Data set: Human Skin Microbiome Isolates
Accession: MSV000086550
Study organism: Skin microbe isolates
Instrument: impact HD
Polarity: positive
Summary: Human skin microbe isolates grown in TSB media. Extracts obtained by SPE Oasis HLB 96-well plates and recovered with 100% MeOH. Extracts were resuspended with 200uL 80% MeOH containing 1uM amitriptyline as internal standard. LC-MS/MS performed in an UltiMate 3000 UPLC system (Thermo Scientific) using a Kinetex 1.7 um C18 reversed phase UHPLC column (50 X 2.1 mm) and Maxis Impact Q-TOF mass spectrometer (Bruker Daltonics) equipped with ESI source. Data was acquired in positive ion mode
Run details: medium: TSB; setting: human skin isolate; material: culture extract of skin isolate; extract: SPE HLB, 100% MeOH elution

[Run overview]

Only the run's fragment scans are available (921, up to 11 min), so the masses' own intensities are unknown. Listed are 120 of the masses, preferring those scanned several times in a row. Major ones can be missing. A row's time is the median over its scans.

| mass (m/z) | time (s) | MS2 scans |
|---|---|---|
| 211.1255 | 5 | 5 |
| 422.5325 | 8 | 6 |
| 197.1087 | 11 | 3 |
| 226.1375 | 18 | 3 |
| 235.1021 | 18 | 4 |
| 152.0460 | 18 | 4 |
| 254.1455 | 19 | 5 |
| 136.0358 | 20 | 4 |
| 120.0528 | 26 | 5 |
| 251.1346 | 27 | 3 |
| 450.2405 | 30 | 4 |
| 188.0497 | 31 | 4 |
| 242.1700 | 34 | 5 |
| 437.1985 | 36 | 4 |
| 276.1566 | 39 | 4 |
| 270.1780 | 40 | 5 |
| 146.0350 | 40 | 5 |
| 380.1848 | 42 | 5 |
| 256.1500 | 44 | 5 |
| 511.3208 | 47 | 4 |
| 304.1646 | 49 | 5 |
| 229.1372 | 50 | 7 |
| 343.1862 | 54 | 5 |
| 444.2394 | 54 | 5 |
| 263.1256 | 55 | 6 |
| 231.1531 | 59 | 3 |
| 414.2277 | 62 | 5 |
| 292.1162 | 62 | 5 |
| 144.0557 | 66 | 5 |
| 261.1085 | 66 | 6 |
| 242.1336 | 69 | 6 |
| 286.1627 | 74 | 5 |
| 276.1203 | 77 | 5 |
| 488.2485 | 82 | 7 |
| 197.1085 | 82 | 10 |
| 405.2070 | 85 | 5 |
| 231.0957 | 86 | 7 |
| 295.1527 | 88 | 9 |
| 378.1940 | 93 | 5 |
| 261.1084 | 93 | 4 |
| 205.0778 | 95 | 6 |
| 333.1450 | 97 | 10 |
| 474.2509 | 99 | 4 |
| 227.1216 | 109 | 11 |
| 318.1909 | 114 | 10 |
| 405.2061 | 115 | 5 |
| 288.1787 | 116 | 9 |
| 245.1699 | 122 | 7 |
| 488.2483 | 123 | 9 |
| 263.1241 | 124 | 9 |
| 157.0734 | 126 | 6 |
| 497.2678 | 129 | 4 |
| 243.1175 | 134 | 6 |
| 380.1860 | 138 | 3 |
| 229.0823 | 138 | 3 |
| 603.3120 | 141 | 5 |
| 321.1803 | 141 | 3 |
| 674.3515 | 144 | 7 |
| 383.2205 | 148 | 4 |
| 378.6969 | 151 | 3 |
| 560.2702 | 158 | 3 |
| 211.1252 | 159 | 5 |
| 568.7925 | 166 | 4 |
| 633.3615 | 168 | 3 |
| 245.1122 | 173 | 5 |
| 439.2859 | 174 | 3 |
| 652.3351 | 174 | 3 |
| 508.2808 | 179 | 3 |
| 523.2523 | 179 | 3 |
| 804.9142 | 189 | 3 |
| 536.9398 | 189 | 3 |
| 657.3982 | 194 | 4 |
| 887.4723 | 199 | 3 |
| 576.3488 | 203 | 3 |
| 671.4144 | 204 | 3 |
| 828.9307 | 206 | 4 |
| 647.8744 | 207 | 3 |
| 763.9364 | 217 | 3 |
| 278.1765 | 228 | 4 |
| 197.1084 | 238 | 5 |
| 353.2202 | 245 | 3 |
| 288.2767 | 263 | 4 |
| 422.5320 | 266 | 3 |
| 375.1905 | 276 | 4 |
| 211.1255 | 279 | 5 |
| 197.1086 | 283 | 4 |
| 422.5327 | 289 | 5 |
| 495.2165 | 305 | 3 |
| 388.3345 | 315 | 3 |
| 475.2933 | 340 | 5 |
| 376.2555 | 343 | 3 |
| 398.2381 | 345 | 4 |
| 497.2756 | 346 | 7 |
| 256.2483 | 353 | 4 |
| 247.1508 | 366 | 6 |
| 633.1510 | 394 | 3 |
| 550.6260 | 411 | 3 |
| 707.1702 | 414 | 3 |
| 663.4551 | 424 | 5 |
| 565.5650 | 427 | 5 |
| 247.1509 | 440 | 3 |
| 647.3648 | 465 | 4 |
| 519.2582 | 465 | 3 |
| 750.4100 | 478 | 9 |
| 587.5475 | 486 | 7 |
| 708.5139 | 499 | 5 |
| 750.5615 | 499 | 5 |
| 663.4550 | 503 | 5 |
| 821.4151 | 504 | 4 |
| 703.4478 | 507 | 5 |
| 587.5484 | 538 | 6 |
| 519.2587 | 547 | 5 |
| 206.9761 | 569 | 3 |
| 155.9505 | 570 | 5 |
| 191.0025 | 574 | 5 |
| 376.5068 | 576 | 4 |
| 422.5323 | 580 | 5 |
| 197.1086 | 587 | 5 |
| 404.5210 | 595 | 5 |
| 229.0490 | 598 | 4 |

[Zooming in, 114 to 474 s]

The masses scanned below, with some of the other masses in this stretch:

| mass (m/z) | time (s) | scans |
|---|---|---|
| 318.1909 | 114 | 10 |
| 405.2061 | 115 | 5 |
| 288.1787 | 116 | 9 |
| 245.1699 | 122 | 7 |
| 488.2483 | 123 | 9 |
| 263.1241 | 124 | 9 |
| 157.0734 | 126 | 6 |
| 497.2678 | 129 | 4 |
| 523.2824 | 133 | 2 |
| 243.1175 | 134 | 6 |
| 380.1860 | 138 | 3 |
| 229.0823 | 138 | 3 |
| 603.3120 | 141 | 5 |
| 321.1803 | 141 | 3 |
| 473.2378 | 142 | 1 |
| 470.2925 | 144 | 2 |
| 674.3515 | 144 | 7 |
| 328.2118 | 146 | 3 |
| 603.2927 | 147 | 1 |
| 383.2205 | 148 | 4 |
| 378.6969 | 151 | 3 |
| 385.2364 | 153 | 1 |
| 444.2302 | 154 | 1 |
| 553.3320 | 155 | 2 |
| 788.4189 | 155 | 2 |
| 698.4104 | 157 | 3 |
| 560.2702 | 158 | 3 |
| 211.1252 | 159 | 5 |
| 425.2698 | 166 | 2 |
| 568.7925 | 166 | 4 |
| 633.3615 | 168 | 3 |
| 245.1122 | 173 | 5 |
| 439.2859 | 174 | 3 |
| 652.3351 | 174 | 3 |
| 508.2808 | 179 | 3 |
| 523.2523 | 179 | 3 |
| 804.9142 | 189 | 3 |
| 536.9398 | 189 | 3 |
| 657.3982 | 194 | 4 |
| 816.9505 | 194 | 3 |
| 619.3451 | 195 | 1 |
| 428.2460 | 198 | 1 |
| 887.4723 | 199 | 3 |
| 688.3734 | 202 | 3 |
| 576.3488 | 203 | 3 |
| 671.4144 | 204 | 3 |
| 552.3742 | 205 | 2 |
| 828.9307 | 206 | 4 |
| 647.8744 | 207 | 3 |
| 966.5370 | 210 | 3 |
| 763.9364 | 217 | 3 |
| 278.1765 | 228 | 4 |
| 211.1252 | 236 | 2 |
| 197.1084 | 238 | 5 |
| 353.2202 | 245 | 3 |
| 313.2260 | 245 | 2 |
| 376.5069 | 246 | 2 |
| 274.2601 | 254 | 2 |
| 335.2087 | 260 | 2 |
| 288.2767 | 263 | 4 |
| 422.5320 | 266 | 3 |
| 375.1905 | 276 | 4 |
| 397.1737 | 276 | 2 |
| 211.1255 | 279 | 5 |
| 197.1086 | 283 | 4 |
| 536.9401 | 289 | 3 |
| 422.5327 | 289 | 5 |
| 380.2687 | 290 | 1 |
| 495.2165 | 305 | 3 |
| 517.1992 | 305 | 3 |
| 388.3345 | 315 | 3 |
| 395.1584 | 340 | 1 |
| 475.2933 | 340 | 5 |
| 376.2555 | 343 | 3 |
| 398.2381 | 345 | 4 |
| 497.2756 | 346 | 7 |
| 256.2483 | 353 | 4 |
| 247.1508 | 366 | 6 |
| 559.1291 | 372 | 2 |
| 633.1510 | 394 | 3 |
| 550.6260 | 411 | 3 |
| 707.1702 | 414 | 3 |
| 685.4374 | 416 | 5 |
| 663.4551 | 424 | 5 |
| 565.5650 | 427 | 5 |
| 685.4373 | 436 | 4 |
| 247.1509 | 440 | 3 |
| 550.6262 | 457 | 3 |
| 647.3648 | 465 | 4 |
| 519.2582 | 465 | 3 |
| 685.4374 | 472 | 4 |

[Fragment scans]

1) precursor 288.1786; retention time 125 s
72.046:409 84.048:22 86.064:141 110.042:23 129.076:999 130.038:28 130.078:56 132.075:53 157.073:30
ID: Reads as magnesium adduct ion (MgC13H28O5+). Estimated probability 0.64.

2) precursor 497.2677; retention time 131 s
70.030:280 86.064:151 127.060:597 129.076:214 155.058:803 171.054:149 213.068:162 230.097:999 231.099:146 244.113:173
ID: No confident formula. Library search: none.

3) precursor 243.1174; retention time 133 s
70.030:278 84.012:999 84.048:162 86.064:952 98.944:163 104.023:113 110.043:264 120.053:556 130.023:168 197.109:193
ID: No confident formula. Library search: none.

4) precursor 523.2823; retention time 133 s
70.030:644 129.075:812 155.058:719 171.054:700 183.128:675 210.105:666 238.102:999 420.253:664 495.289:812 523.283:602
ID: No confident formula. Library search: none.

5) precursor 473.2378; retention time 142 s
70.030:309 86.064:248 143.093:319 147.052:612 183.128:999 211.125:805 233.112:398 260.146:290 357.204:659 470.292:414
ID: By mass alone: 143.093 C5H11N4O+. No confident formula. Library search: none.

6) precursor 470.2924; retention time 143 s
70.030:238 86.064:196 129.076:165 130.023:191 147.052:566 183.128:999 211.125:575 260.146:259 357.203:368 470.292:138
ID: No confident formula. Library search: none.

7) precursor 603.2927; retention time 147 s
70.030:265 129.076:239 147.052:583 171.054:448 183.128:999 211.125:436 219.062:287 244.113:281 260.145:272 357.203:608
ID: No confident formula. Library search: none.

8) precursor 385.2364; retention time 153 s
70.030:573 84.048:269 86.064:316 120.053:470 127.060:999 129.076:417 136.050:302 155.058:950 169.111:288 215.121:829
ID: By mass alone: 136.050 C6H6N3O+. No confident formula. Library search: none.

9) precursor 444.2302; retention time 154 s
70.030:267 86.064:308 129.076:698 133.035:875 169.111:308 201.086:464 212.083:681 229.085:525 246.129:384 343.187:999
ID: No confident formula. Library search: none.

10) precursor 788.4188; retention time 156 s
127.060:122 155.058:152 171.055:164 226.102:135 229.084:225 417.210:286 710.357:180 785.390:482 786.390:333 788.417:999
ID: No confident formula. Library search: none.

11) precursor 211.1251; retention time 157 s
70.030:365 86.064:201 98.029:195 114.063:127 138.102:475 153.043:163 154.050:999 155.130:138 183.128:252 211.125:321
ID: No confident formula. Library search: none.

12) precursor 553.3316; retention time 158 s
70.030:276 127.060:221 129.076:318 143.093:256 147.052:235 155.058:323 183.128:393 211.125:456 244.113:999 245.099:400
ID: By mass alone: 143.093 C5H11N4O+. No confident formula. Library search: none.

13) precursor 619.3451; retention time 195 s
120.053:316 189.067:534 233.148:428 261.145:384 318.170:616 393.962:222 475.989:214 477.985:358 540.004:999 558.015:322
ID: No confident formula. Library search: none.

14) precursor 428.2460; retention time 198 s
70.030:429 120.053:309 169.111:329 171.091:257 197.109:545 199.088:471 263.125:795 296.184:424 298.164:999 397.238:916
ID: By mass alone: 171.091 C11H11N2+. No confident formula. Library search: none.

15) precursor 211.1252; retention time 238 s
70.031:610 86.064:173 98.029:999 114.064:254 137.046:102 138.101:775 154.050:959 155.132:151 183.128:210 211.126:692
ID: No confident formula. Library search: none.

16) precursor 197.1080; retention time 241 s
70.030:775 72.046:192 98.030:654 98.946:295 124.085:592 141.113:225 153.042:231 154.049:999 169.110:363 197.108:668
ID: No confident formula. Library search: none.

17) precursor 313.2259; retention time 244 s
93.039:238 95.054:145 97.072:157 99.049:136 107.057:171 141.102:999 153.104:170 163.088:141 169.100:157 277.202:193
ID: By mass alone: 141.102 C7H13N2O+. No confident formula. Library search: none.

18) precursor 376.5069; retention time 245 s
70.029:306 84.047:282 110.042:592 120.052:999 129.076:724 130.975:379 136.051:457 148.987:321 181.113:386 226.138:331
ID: Likely inorganic or metal-containing ion. A better scan would help confirm this. Estimated probability 0.75.

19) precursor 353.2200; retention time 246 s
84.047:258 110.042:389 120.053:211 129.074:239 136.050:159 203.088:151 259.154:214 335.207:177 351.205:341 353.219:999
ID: By mass alone: 136.050 C6H6N3O+. No confident formula. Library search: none.

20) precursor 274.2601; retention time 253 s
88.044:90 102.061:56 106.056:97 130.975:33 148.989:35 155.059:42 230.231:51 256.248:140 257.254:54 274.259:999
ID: Losses from the precursor: H2O to 256.248. No confident formula. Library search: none.

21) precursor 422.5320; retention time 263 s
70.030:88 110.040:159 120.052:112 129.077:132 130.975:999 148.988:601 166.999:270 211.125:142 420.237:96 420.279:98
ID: Likely inorganic or metal-containing ion. Estimated probability 0.80.

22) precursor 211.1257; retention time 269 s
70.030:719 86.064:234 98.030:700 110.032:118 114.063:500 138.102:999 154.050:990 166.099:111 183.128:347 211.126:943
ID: No confident formula. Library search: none.

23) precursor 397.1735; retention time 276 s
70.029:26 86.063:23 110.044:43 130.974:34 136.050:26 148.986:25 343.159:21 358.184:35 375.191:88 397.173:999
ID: Best ion formula, uncertain: C20H26N2NaO5+. A better scan would help confirm this.

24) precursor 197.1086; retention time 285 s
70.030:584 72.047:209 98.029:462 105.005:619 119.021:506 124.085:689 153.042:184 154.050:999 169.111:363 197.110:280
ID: No confident formula. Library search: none.

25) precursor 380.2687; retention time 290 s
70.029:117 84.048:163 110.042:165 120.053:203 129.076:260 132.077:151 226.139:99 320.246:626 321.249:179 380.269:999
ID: Losses from the precursor: C2H4O2 to 320.246. By mass alone: 70.029 C3H4NO+. No confident formula. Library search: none.

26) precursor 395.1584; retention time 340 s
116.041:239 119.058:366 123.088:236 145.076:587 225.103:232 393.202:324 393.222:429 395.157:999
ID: Best ion formula, uncertain: C20H24N2NaO5+. Estimated probability 0.50.
Assigned peaks:
395.157 = C20H24N2NaO5+ precursor
225.103 = C14H13N2O+ loss of C6H11NaO4
145.076 = C9H9N2+
123.088 = C5H12N2Na+
119.058 = C5H8N2Na+

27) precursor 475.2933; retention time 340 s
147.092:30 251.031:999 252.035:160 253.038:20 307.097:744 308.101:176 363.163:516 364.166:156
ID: Best ion formula, uncertain: C26H35N8O+. Another ion of the same compound would help confirm this. Some main peaks are unassigned, so the spectrum may be mixed.

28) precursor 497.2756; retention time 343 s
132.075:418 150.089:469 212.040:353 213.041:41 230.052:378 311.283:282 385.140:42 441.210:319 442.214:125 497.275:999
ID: Best ion formula, uncertain: C26H34N8NaO+. A better scan would help confirm this.

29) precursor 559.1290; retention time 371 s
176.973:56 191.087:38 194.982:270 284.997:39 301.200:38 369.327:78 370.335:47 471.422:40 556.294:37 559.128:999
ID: Best ion formula, uncertain: C26H25ClN6NaO3S+. A better scan would help confirm this. Estimated probability 0.69.
Ranked candidates for C26H25ClN6O3S [M+Na]+:
N#CCCN(C1CCCC1)S(=O)(=O)c1ccc(Nc2ncc3c(n2)-c2ccc(Cl)cc2NC(=O)C3)cc1: 0.08
[C-]#[N+]CCN(C1CCCC1)S(=O)(=O)c1ccc(Nc2ncc3c(n2)-c2ccc(Cl)cc2NC(=O)C3)cc1: 0.03
not listed: 0.89

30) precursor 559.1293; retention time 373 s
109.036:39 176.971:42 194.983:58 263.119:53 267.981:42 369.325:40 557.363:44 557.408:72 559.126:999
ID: Best ion formula, uncertain: C26H25ClN6NaO3S+. A better scan would help confirm this.

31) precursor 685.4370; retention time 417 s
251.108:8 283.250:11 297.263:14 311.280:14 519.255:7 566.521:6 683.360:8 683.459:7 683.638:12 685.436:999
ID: The ion is C42H63NaO4P+. Another ion of the same compound would help confirm this.

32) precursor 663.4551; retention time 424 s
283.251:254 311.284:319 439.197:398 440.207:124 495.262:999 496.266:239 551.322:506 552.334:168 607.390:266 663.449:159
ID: The ion is C42H64O4P+. A better scan would help confirm this.

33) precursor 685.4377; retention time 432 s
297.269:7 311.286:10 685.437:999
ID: Best ion formula, uncertain: C37H67O7P2+. A better scan would help confirm this. Estimated probability 0.88.

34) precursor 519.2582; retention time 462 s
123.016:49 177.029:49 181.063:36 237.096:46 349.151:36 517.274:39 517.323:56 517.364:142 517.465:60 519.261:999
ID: Best ion formula, uncertain: C27H34F3N4O3+. A better scan would help confirm this.

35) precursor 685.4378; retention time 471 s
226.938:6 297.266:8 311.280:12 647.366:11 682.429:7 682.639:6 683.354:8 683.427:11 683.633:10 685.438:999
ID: The ion is C42H63NaO4P+. Another ion of the same compound would help confirm this.

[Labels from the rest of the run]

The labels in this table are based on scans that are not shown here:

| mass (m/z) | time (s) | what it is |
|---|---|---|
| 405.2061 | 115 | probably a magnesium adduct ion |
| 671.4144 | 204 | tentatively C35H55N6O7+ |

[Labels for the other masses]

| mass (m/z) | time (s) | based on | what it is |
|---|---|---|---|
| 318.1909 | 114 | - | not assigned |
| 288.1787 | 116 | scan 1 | probably a magnesium adduct ion |
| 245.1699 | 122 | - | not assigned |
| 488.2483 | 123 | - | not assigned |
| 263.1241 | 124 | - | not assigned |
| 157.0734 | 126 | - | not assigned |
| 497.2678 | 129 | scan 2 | not assigned |
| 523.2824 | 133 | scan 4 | not assigned |
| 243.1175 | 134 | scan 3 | not assigned |
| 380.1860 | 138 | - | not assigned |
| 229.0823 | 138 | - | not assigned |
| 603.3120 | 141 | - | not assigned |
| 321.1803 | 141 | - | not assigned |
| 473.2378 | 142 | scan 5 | not assigned |
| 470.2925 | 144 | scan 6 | not assigned |
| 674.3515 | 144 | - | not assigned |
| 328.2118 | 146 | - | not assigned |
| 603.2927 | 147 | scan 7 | not assigned |
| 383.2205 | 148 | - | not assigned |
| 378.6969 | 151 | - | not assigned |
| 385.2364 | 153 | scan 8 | not assigned |
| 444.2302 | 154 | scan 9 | not assigned |
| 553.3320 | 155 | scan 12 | not assigned |
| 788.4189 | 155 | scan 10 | not assigned |
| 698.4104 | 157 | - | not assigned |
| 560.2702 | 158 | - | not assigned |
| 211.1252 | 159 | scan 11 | not assigned |
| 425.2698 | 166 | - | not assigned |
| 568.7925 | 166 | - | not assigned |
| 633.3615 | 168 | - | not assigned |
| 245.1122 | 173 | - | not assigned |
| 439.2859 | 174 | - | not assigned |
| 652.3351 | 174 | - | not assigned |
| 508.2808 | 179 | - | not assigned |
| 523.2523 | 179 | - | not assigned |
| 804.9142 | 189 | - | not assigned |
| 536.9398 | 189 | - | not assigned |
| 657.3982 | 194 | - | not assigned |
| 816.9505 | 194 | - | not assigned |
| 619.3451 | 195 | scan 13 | not assigned |
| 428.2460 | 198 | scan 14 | not assigned |
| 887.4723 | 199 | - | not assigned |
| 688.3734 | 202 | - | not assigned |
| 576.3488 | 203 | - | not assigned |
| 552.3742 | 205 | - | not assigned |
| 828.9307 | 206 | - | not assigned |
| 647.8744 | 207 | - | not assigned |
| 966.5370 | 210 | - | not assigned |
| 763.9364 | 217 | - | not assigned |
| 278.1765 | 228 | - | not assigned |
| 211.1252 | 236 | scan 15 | not assigned |
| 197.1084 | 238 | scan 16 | not assigned |
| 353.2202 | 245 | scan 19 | not assigned |
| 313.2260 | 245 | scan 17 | not assigned |
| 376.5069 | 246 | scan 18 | probably an inorganic or metal-containing ion |
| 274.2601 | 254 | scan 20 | not assigned |
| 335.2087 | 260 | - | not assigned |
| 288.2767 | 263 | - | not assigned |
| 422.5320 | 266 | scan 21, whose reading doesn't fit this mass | not assigned |
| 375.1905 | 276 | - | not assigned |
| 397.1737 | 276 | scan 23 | tentatively C20H26N2NaO5+ |
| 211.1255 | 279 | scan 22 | not assigned |
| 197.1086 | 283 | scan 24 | not assigned |
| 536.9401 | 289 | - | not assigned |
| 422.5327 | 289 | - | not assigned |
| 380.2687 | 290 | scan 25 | not assigned |
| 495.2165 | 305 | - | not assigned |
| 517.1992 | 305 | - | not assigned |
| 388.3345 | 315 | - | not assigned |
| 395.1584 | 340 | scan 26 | tentatively C20H24N2NaO5+ |
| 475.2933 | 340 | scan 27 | tentatively C26H35N8O+ (the spectrum may be mixed) |
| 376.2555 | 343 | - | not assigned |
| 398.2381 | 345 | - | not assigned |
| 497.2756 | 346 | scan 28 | tentatively C26H34N8NaO+ |
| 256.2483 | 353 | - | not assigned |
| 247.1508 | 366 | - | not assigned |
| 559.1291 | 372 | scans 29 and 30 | tentatively C26H25ClN6NaO3S+ |
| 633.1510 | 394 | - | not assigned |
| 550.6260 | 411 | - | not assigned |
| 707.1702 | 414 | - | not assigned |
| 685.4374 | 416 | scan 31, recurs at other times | probably C42H63NaO4P+ (perhaps background, or a peak's tail) |
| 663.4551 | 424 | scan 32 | probably C42H64O4P+ |
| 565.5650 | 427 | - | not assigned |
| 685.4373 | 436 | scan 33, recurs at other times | tentatively C37H67O7P2+ (perhaps background, or a peak's tail) |
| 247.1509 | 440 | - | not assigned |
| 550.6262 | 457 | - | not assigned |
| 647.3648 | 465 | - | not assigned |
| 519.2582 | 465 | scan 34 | tentatively C27H34F3N4O3+ |
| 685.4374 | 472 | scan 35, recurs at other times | probably C42H63NaO4P+ (perhaps background, or a peak's tail) |